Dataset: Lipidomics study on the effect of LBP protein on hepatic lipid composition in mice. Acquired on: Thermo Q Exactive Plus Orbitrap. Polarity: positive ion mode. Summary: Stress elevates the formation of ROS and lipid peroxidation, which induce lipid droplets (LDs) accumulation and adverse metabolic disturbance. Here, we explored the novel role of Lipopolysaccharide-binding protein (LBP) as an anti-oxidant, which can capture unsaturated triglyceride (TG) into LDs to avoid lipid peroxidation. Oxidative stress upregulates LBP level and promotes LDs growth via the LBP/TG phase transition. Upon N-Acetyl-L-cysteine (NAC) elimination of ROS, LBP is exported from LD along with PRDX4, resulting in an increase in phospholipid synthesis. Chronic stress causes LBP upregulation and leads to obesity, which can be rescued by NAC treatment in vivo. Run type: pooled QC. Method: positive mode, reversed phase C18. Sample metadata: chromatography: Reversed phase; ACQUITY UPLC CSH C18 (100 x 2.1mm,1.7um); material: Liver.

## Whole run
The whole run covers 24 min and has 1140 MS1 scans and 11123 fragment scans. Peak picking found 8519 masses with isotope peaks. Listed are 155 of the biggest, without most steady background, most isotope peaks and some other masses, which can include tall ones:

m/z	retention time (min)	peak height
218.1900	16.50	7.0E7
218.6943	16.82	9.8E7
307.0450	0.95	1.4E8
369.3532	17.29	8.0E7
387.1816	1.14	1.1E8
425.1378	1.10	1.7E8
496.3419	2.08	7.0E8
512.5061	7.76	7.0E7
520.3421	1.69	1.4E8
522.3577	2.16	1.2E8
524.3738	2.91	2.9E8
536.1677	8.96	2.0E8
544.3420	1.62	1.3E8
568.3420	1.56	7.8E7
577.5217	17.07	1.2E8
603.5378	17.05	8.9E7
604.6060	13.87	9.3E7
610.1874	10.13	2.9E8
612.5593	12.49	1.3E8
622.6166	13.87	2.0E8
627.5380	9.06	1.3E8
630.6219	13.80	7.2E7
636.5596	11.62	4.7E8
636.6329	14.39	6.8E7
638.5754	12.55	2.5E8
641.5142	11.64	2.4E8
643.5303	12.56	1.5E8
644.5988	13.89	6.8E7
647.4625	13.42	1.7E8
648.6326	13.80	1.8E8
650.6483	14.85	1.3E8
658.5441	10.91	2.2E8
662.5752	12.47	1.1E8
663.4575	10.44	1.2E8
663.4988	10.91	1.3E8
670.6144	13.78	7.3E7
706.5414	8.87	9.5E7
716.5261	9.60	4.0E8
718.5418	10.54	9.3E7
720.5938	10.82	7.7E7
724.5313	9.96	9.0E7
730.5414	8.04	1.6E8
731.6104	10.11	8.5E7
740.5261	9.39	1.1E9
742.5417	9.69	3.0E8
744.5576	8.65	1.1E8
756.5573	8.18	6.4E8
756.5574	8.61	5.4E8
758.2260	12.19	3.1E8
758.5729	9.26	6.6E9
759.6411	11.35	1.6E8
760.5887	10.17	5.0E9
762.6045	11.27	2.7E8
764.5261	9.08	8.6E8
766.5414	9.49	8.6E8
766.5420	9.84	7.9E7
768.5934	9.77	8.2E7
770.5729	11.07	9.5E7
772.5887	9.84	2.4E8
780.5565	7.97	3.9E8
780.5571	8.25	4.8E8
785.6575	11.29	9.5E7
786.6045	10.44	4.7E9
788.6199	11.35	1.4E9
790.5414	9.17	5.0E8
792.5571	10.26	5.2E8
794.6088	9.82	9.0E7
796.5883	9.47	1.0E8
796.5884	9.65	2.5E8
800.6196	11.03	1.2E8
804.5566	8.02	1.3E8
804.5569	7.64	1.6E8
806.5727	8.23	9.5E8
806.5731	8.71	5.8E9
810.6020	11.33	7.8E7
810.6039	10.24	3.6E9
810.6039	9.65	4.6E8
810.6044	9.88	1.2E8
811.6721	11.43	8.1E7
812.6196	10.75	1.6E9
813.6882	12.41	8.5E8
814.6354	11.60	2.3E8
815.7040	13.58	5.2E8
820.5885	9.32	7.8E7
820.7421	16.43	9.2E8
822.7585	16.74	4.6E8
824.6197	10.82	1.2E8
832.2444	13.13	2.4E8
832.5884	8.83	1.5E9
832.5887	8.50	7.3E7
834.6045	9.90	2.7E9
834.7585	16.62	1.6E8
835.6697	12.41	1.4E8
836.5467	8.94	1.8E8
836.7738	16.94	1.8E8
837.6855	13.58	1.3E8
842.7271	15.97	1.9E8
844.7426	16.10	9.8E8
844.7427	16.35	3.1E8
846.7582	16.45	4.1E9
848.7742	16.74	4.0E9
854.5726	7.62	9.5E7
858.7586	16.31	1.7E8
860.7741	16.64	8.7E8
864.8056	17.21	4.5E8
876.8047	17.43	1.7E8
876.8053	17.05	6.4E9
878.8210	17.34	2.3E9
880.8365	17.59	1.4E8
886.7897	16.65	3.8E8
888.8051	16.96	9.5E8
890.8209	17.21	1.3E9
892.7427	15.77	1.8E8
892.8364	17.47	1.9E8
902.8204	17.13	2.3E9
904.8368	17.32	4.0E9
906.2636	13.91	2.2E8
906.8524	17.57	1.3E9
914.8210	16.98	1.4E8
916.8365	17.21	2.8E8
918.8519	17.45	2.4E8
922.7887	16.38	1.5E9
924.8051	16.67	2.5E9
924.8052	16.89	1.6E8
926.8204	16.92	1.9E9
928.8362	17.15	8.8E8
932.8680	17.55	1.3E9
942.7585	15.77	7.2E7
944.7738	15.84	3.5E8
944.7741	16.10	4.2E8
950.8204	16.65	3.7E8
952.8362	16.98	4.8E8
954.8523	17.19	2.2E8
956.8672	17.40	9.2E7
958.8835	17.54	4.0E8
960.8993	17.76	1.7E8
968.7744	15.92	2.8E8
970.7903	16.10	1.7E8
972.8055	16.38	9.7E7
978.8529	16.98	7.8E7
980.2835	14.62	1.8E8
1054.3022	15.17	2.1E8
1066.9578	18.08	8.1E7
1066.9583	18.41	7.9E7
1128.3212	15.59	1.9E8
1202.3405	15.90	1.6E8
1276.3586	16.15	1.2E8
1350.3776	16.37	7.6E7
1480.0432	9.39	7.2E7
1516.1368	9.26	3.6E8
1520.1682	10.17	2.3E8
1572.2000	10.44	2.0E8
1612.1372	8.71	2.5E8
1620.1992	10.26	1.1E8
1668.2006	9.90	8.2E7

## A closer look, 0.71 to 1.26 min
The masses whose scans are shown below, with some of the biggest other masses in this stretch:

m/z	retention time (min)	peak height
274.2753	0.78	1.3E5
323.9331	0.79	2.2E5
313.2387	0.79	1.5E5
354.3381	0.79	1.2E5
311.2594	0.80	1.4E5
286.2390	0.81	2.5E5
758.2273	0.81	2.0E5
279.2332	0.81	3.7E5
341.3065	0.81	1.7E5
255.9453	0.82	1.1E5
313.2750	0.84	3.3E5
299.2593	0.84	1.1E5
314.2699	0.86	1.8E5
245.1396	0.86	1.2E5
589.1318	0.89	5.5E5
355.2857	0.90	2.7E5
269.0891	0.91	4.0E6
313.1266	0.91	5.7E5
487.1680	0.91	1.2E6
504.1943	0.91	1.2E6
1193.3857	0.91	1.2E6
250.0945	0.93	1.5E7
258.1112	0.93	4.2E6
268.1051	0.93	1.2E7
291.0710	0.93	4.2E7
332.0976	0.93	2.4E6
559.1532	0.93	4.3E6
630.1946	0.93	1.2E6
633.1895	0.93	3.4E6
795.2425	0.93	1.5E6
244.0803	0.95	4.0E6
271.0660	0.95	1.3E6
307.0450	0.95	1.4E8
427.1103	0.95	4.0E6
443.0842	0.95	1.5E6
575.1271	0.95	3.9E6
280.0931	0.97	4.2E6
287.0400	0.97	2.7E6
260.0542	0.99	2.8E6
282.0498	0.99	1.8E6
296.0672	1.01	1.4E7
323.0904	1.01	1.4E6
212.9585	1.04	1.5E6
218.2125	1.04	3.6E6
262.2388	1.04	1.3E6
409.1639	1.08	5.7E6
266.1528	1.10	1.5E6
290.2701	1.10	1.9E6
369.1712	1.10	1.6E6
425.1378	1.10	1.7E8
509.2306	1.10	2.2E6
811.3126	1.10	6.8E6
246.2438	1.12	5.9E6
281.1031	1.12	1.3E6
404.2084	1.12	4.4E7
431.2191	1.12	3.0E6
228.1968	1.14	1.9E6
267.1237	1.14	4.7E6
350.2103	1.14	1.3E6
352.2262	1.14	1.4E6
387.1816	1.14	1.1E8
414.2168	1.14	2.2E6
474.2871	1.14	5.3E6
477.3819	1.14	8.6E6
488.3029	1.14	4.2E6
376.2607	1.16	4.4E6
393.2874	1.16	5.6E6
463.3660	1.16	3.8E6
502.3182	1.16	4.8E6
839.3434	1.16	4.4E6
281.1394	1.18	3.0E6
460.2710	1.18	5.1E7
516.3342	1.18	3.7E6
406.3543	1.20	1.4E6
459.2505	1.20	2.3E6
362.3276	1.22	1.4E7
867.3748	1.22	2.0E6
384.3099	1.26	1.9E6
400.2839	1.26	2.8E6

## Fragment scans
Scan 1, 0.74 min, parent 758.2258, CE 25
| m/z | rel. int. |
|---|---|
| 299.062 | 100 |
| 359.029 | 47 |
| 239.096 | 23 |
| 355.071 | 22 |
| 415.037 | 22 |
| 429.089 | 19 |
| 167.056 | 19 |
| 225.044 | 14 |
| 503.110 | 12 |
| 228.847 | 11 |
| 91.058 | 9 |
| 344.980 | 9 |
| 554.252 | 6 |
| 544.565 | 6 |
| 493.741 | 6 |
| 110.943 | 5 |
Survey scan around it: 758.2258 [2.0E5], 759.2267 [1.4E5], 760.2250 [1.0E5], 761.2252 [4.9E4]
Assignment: Likely siloxane background ion. Estimated probability 0.95.

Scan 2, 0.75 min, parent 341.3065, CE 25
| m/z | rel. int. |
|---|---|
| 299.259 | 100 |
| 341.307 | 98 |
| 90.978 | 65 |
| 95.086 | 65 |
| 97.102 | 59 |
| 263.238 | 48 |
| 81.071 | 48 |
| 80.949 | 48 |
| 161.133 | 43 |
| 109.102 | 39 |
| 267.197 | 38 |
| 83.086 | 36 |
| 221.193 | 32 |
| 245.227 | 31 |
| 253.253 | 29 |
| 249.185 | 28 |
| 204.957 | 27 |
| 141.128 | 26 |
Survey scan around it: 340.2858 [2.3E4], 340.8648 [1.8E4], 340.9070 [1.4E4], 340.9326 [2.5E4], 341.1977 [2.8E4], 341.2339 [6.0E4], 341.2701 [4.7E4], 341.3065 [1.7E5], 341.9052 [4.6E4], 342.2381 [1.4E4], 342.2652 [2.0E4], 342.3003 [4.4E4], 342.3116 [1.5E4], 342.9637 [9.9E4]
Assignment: Ion formula probably C21H41O3+. The spectrum may be mixed.

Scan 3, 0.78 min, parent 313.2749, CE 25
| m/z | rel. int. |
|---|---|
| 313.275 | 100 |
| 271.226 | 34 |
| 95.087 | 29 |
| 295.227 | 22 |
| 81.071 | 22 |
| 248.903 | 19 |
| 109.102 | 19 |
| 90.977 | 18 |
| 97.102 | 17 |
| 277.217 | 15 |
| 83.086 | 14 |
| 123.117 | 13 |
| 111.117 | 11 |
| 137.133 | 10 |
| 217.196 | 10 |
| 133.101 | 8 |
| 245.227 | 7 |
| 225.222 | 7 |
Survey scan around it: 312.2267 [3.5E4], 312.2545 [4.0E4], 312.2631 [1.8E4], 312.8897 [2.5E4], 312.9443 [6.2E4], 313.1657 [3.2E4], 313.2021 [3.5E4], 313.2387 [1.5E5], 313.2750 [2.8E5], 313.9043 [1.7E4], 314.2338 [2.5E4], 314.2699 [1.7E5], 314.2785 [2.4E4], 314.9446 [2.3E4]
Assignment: Ion formula C19H37O3+; adduct and structure open. Possibly formed in the source. Estimated probability 0.99. The spectrum may be mixed.
Fragment ions: 313.275 C19H37O3+ (precursor); 225.222 C15H29O+ (loss of C4H8O2); 217.196 C16H25+; 137.133 C10H17+; 123.117 C9H15+; 111.117 C8H15+; 109.102 C8H13+; 97.102 C7H13+; 95.087 C7H11+; 83.086 C6H11+; 81.071 C6H9+

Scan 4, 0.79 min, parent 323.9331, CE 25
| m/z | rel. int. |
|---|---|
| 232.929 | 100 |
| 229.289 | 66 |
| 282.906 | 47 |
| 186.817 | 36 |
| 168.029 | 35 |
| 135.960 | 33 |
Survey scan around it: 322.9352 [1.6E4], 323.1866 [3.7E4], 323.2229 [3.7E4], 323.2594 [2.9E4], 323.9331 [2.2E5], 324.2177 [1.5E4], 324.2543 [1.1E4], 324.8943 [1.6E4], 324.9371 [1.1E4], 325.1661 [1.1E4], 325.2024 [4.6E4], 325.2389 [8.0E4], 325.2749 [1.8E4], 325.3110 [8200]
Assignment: Likely inorganic or metal-containing ion. Estimated probability 0.65.

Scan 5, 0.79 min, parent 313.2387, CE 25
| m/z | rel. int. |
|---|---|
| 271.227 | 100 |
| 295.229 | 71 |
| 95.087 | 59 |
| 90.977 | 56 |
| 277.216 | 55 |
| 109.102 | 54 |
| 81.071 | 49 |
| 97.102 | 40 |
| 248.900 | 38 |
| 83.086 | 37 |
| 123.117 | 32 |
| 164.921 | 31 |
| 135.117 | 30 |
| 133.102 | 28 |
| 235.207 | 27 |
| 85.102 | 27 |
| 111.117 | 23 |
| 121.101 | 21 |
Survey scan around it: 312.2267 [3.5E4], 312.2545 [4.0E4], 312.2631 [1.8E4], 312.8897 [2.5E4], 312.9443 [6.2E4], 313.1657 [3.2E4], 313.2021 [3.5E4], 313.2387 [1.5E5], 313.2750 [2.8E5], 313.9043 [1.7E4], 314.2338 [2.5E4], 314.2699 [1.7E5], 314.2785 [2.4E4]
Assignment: Ion formula C18H33O4+; adduct and structure open. Estimated probability 0.97. The spectrum may be mixed.
Fragment ions: 295.229 C18H31O3+ (loss of H2O); 235.207 C16H27O+ (loss of C2H6O3); 135.117 C10H15+; 133.102 C10H13+; 123.117 C9H15+; 121.101 C9H13+; 111.117 C8H15+; 109.102 C8H13+; 97.102 C7H13+; 95.087 C7H11+; 85.102 C6H13+; 83.086 C6H11+; 81.071 C6H9+

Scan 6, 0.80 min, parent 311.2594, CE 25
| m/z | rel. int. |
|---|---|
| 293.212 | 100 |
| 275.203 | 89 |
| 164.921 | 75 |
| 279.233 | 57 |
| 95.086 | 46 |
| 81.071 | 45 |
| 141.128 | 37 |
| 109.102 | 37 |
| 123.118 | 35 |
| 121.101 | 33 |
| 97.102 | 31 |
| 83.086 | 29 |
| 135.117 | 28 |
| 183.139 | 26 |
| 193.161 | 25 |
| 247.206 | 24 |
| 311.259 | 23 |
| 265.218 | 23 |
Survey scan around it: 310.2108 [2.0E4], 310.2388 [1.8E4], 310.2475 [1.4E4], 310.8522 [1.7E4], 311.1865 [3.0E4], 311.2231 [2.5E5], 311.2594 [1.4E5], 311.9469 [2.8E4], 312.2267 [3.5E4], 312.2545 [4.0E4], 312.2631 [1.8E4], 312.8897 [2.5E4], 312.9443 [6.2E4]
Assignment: Ion formula C19H35O3+; adduct and structure open. A better scan would help confirm this. Estimated probability 0.98. The spectrum may be mixed.
Fragment ions: 311.259 C19H35O3+ (precursor); 279.233 C18H31O2+ (loss of CH4O); 265.218 C17H29O2+ (loss of C2H6O); 193.161 C13H21O+; 183.139 C11H19O2+; 141.128 C9H17O+; 135.117 C10H15+; 123.118 C9H15+; 121.101 C9H13+; 109.102 C8H13+; 97.102 C7H13+; 95.086 C7H11+; 83.086 C6H11+; 81.071 C6H9+

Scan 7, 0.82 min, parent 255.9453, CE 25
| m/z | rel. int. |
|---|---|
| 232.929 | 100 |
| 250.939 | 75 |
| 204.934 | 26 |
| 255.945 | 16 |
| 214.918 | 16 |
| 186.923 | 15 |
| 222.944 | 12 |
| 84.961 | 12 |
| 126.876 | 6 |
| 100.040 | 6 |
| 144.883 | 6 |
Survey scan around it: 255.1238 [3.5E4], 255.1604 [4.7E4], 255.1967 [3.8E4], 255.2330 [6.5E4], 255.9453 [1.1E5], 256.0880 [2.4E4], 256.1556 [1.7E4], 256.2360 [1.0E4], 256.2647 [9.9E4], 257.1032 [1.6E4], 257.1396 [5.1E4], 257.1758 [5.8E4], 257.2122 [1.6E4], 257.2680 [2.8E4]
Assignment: Likely inorganic or metal-containing ion. Estimated probability 0.80. The spectrum may be mixed.

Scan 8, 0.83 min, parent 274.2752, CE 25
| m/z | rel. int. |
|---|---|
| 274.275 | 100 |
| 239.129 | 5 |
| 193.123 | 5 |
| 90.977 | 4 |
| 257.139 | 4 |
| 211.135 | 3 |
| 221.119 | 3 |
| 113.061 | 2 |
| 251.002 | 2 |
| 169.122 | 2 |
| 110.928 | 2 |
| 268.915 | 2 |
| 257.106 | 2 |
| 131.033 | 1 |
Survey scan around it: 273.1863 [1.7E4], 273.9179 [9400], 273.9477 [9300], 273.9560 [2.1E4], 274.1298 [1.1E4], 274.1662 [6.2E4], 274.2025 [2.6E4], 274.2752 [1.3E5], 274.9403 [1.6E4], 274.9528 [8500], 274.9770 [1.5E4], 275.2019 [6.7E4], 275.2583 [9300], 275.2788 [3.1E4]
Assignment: Ion formula probably C16H36NO2+. The spectrum may be mixed.

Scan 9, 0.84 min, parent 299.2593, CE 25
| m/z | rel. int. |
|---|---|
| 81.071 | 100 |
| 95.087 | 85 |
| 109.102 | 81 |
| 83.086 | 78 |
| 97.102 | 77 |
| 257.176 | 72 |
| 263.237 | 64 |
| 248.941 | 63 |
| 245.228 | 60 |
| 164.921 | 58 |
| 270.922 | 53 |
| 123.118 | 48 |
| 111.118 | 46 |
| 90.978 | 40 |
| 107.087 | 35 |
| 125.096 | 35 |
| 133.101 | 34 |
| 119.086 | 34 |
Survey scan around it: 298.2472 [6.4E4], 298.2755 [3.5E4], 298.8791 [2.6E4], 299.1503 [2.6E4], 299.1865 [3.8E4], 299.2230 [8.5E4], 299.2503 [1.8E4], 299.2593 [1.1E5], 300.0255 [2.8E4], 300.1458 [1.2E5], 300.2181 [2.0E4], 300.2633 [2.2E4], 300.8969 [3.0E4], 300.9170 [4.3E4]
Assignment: Ion formula C18H35O3+; adduct and structure open. Estimated probability 1.00.
Fragment ions: 245.228 C18H29+ (loss of 3 H2O); 123.118 C9H15+; 119.086 C9H11+; 111.118 C8H15+; 109.102 C8H13+; 107.087 C8H11+; 97.102 C7H13+; 95.087 C7H11+; 83.086 C6H11+; 81.071 C6H9+
Candidates for C18H34O3 [M+H]+, with the chance of each: FA 18:1+1O, CCCCCCCCC1OC1CCCCCCCC(=O)O 23%; other 77%

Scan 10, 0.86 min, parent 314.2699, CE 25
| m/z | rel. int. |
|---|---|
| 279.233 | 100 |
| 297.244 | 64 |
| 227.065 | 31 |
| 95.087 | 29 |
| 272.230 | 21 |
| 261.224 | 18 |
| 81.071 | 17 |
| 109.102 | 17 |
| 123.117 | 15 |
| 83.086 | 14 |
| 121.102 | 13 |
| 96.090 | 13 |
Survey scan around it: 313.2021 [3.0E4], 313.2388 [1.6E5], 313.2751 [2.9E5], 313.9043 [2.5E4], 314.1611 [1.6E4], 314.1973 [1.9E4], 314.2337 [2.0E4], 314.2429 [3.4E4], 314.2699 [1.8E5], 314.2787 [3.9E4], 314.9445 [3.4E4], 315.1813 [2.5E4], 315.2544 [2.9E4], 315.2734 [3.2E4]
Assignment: Ion formula C18H36NO3+; adduct and structure open. A better scan would help confirm this. Estimated probability 0.98.
Fragment ions: 297.244 C18H33O3+ (loss of NH3); 261.224 C18H29O+ (loss of 2 H2O + NH3); 123.117 C9H15+; 121.102 C9H13+; 109.102 C8H13+; 95.087 C7H11+; 83.086 C6H11+; 81.071 C6H9+

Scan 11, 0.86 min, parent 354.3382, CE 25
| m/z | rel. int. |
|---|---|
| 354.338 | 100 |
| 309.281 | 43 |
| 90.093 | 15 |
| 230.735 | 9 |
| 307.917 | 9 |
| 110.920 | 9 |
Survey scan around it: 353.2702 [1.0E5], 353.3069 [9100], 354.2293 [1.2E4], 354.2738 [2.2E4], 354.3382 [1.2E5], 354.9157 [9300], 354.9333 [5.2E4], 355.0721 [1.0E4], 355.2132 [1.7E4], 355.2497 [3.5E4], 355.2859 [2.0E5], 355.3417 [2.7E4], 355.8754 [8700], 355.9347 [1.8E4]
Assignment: Ion formula C22H44NO2+; adduct and structure open. Estimated probability 0.96.
Fragment ions: 354.338 C22H44NO2+ (precursor); 309.281 C20H37O2+ (loss of C2H7N); 90.093 C4H12NO+
Candidates for C22H43NO2 [M+H]+, with the chance of each: 2-(dimethylamino)ethyl (Z)-octadec-9-enoate, CCCCCCCCC=CCCCCCCCC(=O)OCCN(C)C 7%; 3-(methylamino)propyl (Z)-octadec-9-enoate, CCCCCCCCC=CCCCCCCCC(=O)OCCCNC (in silico) 3%; other 90%

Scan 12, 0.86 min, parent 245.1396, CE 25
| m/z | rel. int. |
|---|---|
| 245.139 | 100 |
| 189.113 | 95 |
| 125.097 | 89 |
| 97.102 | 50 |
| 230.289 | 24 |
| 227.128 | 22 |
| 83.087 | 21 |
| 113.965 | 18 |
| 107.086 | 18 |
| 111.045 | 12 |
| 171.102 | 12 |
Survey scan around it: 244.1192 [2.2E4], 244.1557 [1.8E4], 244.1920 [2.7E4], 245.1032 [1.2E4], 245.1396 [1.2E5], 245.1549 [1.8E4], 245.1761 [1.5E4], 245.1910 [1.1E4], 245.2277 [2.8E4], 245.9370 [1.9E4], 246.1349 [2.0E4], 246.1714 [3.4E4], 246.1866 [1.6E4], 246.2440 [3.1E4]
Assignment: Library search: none. No confident formula. Mass differences fit C6H10O5 to 83.087. Low-mass fragments fit 125.097 C8H13O+, 111.045 C6H7O2+, 107.086 C8H11+, 97.102 C7H13+, 83.087 C6H11+.

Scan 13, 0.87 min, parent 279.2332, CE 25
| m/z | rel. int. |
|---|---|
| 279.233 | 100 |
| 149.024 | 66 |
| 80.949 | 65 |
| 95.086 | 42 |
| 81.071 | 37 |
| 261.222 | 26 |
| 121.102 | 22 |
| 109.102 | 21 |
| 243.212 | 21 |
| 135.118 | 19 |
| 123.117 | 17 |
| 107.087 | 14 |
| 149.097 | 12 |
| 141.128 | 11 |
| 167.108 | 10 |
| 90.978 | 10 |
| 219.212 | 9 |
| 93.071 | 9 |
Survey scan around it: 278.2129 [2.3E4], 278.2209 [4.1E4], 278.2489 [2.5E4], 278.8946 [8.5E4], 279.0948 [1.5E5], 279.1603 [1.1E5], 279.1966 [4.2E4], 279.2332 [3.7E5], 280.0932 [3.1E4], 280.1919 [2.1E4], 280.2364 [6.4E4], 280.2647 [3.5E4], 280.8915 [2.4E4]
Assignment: Ion formula C18H31O2+; adduct and structure open. Estimated probability 1.00. Class: Fatty Acyls. The spectrum may be mixed.
Fragment ions: 279.233 C18H31O2+ (precursor); 261.222 C18H29O+ (loss of H2O); 243.212 C18H27+ (loss of 2 H2O); 167.108 C10H15O2+; 149.097 C10H13O+; 141.128 C9H17O+; 135.118 C10H15+; 123.117 C9H15+; 121.102 C9H13+; 109.102 C8H13+; 107.087 C8H11+; 95.086 C7H11+; 93.071 C7H9+; 81.071 C6H9+

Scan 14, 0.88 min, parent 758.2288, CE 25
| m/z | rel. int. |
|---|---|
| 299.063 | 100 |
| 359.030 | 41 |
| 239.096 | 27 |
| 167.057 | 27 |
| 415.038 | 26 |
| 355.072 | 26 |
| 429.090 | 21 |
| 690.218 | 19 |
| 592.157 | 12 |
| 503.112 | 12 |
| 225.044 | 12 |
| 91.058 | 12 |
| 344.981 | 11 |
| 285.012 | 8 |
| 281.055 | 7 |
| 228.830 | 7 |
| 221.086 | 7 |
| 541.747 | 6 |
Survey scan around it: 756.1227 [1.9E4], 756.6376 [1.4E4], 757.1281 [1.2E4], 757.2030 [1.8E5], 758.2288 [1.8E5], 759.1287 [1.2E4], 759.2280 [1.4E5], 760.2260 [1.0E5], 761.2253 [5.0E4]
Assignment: Likely siloxane background ion. Estimated probability 0.95.

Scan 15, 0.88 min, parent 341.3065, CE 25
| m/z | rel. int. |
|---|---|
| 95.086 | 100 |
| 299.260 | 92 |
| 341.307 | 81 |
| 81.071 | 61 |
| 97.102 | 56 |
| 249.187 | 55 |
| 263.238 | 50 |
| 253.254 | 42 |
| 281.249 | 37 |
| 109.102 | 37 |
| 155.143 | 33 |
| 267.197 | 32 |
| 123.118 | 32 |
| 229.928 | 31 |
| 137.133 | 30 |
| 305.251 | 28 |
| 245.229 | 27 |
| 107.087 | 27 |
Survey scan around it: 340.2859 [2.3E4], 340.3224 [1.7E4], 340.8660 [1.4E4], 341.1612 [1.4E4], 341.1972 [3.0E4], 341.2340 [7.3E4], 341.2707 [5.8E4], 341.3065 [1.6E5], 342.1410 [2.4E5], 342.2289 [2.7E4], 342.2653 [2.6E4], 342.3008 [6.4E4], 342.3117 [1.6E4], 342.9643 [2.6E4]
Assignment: Likely the lipid MG 18:0 (C21H42O4, [M+H-H2O]+). Estimated probability 0.82. The spectrum may be mixed.
Fragment ions: 341.307 C21H41O3+ (precursor); 299.260 C18H35O3+ (loss of C3H6); 281.249 C18H33O2+ (loss of C3H8O); 253.254 C17H33O+ (loss of C4H8O2); 245.229 C18H29+; 137.133 C10H17+; 123.118 C9H15+; 109.102 C8H13+; 107.087 C8H11+; 97.102 C7H13+; 95.086 C7H11+; 81.071 C6H9+

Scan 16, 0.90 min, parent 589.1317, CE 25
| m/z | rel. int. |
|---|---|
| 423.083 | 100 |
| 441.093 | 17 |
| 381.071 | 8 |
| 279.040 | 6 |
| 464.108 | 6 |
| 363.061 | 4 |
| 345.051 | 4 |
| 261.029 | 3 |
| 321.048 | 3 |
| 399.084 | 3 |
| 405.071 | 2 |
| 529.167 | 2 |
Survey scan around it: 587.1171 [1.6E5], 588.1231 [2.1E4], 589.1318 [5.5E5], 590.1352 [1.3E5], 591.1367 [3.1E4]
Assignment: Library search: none. Tentative formulas, best first: C26H25N2O14+, score 0.17.

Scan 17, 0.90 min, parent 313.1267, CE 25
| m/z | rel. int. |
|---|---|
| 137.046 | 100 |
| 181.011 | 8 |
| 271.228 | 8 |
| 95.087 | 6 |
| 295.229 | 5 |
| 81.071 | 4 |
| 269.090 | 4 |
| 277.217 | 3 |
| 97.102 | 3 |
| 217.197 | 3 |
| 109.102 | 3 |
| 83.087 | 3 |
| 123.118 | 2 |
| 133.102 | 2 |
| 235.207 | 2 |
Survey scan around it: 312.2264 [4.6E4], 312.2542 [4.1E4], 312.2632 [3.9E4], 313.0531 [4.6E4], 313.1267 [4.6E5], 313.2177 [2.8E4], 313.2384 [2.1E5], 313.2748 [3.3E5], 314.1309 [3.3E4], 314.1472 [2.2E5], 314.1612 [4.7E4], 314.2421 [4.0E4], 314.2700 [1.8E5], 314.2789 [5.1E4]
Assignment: Ion formula probably C13H22NaO7+. Another ion of the same compound would help confirm this. Estimated probability 0.83. The spectrum may be mixed.
Fragment ions: 137.046 C4H9O5+; 95.087 C7H11+; 81.071 C6H9+

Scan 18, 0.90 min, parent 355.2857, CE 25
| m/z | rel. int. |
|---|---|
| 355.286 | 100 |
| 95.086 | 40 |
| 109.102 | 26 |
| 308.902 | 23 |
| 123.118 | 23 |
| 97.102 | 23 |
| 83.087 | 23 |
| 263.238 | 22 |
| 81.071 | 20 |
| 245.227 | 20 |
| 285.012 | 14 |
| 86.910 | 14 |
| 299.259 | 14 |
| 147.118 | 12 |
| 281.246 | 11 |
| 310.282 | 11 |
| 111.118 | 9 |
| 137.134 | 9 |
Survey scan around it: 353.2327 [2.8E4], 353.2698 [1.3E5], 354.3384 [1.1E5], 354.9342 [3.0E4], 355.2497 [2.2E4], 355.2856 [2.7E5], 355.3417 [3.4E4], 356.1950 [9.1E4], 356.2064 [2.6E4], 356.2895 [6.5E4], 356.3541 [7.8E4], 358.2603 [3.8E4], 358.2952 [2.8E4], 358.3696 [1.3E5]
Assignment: Ion formula C21H39O4+; adduct and structure open. Estimated probability 0.99.
Fragment ions: 355.286 C21H39O4+ (precursor); 147.118 C11H15+; 137.134 C10H17+; 123.118 C9H15+; 111.118 C8H15+; 109.102 C8H13+; 97.102 C7H13+; 95.086 C7H11+; 83.087 C6H11+; 81.071 C6H9+

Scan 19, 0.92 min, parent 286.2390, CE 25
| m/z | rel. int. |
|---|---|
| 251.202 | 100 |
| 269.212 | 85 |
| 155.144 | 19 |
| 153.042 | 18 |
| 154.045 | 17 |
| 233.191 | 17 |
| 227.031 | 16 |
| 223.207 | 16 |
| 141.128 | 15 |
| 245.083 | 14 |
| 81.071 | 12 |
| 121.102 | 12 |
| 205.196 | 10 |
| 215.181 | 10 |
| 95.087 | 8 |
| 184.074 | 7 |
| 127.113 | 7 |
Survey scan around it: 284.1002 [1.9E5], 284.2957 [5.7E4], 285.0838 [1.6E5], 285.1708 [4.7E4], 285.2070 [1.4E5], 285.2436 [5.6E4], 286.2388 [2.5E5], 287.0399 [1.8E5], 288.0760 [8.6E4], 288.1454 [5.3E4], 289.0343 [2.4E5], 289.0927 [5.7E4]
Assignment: C16H32NO3+; most likely C16H28O3 as [M+NH4]+. No structure assigned. Estimated probability 0.84.
Fragment ions: 269.212 C16H29O3+ (loss of NH3); 251.202 C16H27O2+ (loss of H2O + NH3); 223.207 C15H27O+ (loss of CH5NO2); 215.181 C16H23+; 205.196 C15H25+; 155.144 C10H19O+; 141.128 C9H17O+; 127.113 C8H15O+; 121.102 C9H13+; 95.087 C7H11+; 81.071 C6H9+

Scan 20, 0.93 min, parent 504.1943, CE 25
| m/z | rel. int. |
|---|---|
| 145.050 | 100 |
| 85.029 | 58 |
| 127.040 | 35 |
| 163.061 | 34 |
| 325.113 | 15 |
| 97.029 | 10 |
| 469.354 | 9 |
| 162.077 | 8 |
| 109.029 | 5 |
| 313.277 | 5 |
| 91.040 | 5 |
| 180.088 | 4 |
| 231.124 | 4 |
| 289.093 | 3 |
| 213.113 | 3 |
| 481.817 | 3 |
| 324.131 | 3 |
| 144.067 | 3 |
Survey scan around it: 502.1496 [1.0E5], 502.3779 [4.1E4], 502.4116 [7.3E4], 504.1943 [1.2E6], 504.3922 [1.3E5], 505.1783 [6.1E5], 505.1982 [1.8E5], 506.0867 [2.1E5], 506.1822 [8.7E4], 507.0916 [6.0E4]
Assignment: C18H34NO15+; most likely C18H30O15 as [M+NH4]+. No structure assigned. Estimated probability 0.96. Class: Organooxygen compounds.
Fragment ions: 163.061 C6H11O5+; 162.077 C6H12NO4+; 145.050 C6H9O4+; 127.040 C6H7O3+; 109.029 C6H5O2+; 97.029 C5H5O2+; 91.040 C3H7O3+; 85.029 C4H5O2+

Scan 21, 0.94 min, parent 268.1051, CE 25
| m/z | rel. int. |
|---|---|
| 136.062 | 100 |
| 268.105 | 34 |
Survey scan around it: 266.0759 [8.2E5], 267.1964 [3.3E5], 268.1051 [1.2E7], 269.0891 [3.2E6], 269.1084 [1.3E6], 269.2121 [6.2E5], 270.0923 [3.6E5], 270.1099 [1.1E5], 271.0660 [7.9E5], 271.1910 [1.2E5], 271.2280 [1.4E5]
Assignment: C10H13N5O4, seen as [M+H]+; assigned to Adenosine, Nc1ncnc2c1ncn2C1OC(CO)C(O)C1O. Estimated probability 0.90. Class: Purine nucleosides.
Fragment ions: 268.105 C10H14N5O4+ (precursor); 136.062 C5H6N5+ protonated adenine
Candidates for C10H13N5O4 [M+H]+, with the chance of each: Adenosine, Nc1ncnc2c1ncn2C1OC(CO)C(O)C1O 90%; other 10%

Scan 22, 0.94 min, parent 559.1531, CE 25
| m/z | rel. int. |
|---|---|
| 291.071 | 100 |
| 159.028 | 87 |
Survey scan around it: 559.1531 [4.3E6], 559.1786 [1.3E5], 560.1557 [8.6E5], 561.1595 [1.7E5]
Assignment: Ion formula C20H24N8NaO10+; adduct and structure open. Estimated probability 0.98.

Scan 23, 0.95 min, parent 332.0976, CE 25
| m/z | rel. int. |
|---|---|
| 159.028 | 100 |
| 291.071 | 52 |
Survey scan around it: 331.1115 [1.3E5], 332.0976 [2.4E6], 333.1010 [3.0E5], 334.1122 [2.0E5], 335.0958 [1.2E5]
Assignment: Ion formula probably C12H15N5NaO5+. Another ion of the same compound would help confirm this. Estimated probability 0.51.

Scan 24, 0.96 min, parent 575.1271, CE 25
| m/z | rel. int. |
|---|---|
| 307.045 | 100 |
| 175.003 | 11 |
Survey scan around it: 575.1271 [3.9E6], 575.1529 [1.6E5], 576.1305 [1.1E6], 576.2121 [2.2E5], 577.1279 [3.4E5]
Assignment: Ion formula C20H24KN8O10+; adduct and structure open. Another ion of the same compound would help confirm this. Estimated probability 0.92.

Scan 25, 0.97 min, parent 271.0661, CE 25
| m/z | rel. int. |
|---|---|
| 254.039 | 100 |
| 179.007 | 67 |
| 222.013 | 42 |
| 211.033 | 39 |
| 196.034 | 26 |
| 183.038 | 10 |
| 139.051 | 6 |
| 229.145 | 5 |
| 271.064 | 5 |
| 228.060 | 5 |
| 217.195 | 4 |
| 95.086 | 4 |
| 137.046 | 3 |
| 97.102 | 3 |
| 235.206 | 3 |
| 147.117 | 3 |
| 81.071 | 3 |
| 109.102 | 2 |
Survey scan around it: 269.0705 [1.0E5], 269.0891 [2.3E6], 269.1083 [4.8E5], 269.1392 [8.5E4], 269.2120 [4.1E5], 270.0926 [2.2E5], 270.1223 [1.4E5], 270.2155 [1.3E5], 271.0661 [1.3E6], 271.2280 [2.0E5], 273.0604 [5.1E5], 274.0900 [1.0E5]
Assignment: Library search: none. Tentative formulas, best first: C11H13FN2O3P+, score 0.70. If right, neutral C11H12FN2O3P, [M+H]+. Mass differences fit NH3 to 254.039, C2H5NO2 to 196.034.

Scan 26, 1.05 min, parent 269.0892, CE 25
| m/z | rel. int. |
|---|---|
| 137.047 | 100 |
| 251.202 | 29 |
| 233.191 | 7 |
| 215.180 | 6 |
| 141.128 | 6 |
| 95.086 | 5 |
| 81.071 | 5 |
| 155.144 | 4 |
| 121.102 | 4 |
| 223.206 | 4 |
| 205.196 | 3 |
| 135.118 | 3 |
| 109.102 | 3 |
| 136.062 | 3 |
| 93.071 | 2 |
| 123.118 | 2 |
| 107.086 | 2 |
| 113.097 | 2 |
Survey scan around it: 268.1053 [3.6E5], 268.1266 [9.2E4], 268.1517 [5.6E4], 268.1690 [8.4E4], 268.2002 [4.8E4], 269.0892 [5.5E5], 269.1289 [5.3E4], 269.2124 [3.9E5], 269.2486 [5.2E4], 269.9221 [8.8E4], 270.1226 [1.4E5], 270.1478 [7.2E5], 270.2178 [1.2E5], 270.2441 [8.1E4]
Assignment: Tentatively Inosine, O=c1nc[nH]c2c1ncn2C1OC(CO)C(O)C1O (C10H12N4O5, [M+H]+). Estimated probability 0.51.
Fragment ions: 137.047 C5H5N4O+; 95.086 C7H11+; 81.071 C6H9+
Candidates for C10H12N4O5 [M+H]+, with the chance of each: Inosine, O=c1nc[nH]c2c1ncn2C1OC(CO)C(O)C1O 51%; Allopurinol riboside, OCC1OC(n2ncc3c(O)ncnc32)C(O)C1O 19%; other 30%

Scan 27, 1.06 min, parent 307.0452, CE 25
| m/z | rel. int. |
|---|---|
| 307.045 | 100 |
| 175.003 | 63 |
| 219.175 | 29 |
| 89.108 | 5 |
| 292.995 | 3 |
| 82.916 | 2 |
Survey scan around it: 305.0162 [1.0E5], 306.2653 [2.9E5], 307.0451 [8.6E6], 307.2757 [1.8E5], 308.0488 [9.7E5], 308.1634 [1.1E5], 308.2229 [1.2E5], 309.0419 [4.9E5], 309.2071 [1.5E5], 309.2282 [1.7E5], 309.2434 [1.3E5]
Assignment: [M+K]+ of C10H12N4O5, probably Inosine, O=c1nc[nH]c2c1ncn2C1OC(CO)C(O)C1O. Estimated probability 0.81. Class: Purine nucleosides. Another ion of the same compound would help confirm this.
Fragment ions: 307.045 C10H12KN4O5+ (precursor); 175.003 C5H4KN4O+

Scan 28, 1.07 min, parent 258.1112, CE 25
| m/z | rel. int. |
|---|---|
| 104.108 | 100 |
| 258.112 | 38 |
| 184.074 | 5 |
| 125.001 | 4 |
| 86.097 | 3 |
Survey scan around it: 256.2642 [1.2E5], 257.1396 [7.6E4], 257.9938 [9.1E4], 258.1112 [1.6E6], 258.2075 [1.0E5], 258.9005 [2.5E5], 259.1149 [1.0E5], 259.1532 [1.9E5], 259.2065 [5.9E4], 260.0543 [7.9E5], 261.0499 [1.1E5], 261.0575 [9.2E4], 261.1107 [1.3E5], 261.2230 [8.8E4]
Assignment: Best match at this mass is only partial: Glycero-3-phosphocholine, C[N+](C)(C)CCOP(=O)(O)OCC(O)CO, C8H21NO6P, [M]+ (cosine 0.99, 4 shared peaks). Tentative formulas, best first: C8H21NO6P+, score 0.82. Under C8H21NO6P+: assigned ions: 184.074 C5H15NO4P+, 125.001 C2H6O4P+, 104.108 C5H14NO+.

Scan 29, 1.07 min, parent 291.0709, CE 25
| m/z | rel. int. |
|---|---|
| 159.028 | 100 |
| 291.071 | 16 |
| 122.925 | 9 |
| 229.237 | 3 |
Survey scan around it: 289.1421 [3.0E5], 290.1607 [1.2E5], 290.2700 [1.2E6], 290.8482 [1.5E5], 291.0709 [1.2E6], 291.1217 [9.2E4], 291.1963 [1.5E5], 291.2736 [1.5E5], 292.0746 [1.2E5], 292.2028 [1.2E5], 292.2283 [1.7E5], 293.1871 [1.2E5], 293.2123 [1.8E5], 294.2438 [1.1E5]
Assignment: Appears at about the same time as scan 27, and the two masses fit one molecule, C10H12N4O5, as [M+K]+ there and [M+Na]+ here. Tentatively Inosine, O=c1nc[nH]c2c1ncn2C1OC(CO)C(O)C1O (C10H12N4O5, [M+Na]+). Another ion of the same compound would help confirm this. Estimated probability 0.61.
Fragment ions: 291.071 C10H12N4NaO5+ (precursor); 159.028 C5H4N4NaO+

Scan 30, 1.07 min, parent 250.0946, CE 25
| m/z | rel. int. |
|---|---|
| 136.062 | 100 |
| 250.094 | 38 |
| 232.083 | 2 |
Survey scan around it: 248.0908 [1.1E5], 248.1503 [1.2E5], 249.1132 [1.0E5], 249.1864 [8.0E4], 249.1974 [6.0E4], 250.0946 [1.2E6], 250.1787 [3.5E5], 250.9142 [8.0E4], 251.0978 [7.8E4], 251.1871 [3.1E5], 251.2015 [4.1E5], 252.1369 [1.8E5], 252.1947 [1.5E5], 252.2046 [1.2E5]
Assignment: Ion formula probably C10H12N5O3+. Estimated probability 0.64.
Fragment ions: 250.094 C10H12N5O3+ (precursor); 136.062 C5H6N5+

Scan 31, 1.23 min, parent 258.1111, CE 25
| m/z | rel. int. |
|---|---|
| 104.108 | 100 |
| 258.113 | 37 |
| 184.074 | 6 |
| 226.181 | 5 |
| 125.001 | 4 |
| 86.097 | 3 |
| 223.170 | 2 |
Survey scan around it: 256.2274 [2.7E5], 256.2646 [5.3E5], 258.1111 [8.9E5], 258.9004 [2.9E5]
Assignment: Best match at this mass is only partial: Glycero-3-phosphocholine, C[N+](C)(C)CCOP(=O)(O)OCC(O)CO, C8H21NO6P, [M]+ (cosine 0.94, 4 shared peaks). Tentative formulas, best first: C8H21NO6P+, score 0.70; C10H21KNO4+, score 0.09. Under C8H21NO6P+: fragment formulas: 184.074 C5H15NO4P+, 125.001 C2H6O4P+, 104.108 C5H14NO+.

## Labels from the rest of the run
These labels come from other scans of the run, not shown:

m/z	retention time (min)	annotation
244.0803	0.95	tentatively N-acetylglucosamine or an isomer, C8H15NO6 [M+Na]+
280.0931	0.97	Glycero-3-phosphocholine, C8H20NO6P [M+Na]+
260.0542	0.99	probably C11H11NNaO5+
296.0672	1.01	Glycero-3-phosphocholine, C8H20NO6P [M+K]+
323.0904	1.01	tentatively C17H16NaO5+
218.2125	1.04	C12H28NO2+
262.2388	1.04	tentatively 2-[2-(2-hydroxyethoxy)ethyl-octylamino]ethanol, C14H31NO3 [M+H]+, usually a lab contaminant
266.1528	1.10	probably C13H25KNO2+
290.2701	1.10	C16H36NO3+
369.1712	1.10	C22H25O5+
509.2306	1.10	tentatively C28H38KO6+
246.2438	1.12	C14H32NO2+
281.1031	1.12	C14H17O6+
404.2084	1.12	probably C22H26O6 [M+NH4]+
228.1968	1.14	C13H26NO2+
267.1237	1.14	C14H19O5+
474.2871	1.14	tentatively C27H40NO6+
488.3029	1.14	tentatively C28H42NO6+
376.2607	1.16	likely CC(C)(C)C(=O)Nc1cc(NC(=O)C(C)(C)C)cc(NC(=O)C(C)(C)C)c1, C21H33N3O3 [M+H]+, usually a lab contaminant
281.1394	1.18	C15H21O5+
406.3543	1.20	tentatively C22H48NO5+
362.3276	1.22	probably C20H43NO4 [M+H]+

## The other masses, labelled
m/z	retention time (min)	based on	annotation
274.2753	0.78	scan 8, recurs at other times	tentatively C16H36NO2+ (the spectrum may be mixed) (perhaps background, or a peak's tail)
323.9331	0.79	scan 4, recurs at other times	probably an inorganic or metal-containing ion (perhaps background, or a peak's tail)
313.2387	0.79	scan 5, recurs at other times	C18H33O4+ (the spectrum may be mixed) (perhaps background, or a peak's tail)
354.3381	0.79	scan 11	C22H44NO2+
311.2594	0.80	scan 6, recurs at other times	probably C19H35O3+ (the spectrum may be mixed) (perhaps background, or a peak's tail)
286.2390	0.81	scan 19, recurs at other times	probably C16H28O3 [M+NH4]+ (perhaps background, or a peak's tail)
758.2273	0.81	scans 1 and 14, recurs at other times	probably a siloxane background ion (perhaps background, or a peak's tail)
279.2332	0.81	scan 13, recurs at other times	C18H31O2+ (the spectrum may be mixed) (perhaps background, or a peak's tail)
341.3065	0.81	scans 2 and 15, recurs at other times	likely MG 18:0, C21H42O4 [M+H-H2O]+ (the spectrum may be mixed) (perhaps background, or a peak's tail)
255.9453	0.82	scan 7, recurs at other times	probably an inorganic or metal-containing ion (perhaps background, or a peak's tail)
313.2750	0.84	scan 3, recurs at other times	C19H37O3+ (the spectrum may be mixed) (perhaps background, or a peak's tail)
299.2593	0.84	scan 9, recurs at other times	C18H35O3+ (perhaps background, or a peak's tail)
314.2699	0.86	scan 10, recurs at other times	probably C18H36NO3+ (perhaps background, or a peak's tail)
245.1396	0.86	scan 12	no label
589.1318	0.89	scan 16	no label
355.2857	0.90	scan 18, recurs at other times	C21H39O4+ (perhaps background, or a peak's tail)
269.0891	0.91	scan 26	tentatively Inosine, C10H12N4O5 [M+H]+
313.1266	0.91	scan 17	tentatively C13H22NaO7+ (the spectrum may be mixed)
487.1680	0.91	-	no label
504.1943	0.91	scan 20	probably C18H30O15 [M+NH4]+
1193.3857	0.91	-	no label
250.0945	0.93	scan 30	tentatively C10H12N5O3+
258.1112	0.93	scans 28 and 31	no label
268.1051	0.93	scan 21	Adenosine, C10H13N5O4 [M+H]+
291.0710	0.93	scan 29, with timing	probably [M+Na]+ of the molecule that gives 307.0450 (likely Inosine)
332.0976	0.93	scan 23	tentatively C12H15N5NaO5+
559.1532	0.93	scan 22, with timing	probably [2M+Na]+ of the molecule that gives 307.0450 (likely Inosine)
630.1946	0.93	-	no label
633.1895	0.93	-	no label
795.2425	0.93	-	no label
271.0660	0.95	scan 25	no label
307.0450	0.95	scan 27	likely Inosine, C10H12N4O5 [M+K]+
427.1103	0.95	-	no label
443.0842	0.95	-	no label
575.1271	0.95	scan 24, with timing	probably [2M+K]+ of the molecule that gives 307.0450 (likely Inosine)
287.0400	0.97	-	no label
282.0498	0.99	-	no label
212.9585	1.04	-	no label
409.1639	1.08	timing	probably [M+Na]+ of the molecule that gives 404.2084 (C22H26O6)
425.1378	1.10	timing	probably [M+K]+ of the molecule that gives 404.2084 (C22H26O6)
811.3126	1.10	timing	probably [2M+K]+ of the molecule that gives 404.2084 (C22H26O6)
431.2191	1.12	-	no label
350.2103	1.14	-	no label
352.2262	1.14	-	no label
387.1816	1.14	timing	probably [M+H]+ of the molecule that gives 404.2084 (C22H26O6)
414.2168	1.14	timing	probably [M+K]+ of the molecule that gives 376.2607 (C21H33N3O3), usually a lab contaminant
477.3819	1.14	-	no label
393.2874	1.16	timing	probably [M+NH4]+ of the molecule that gives 376.2607 (C21H33N3O3), usually a lab contaminant
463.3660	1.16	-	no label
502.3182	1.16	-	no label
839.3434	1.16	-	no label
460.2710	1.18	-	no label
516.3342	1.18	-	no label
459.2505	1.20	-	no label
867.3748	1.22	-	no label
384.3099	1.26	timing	probably [M+Na]+ of the molecule that gives 362.3276 (C20H43NO4)
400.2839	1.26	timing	probably [M+K]+ of the molecule that gives 362.3276 (C20H43NO4)

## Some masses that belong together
- At 0.95 min, 4 masses probably come from one molecule, likely Inosine (C10H12N4O5): 307.0450 [M+K]+, 291.0710 [M+Na]+, 559.1532 [2M+Na]+ and 575.1271 [2M+K]+.
- At 1.12 min, 5 masses probably come from one molecule, C22H26O6: 404.2084 [M+NH4]+, 387.1816 [M+H]+, 409.1639 [M+Na]+, 425.1378 [M+K]+ and 811.3126 [2M+K]+.
- At 1.16 min, 3 masses probably come from one molecule, likely CC(C)(C)C(=O)Nc1cc(NC(=O)C(C)(C)C)cc(NC(=O)C(C)(C)C)c1 (C21H33N3O3), usually a lab contaminant: 376.2607 [M+H]+, 393.2874 [M+NH4]+ and 414.2168 [M+K]+.
- At 1.22 min, 3 masses probably come from one molecule, C20H43NO4: 362.3276 [M+H]+, 384.3099 [M+Na]+ and 400.2839 [M+K]+.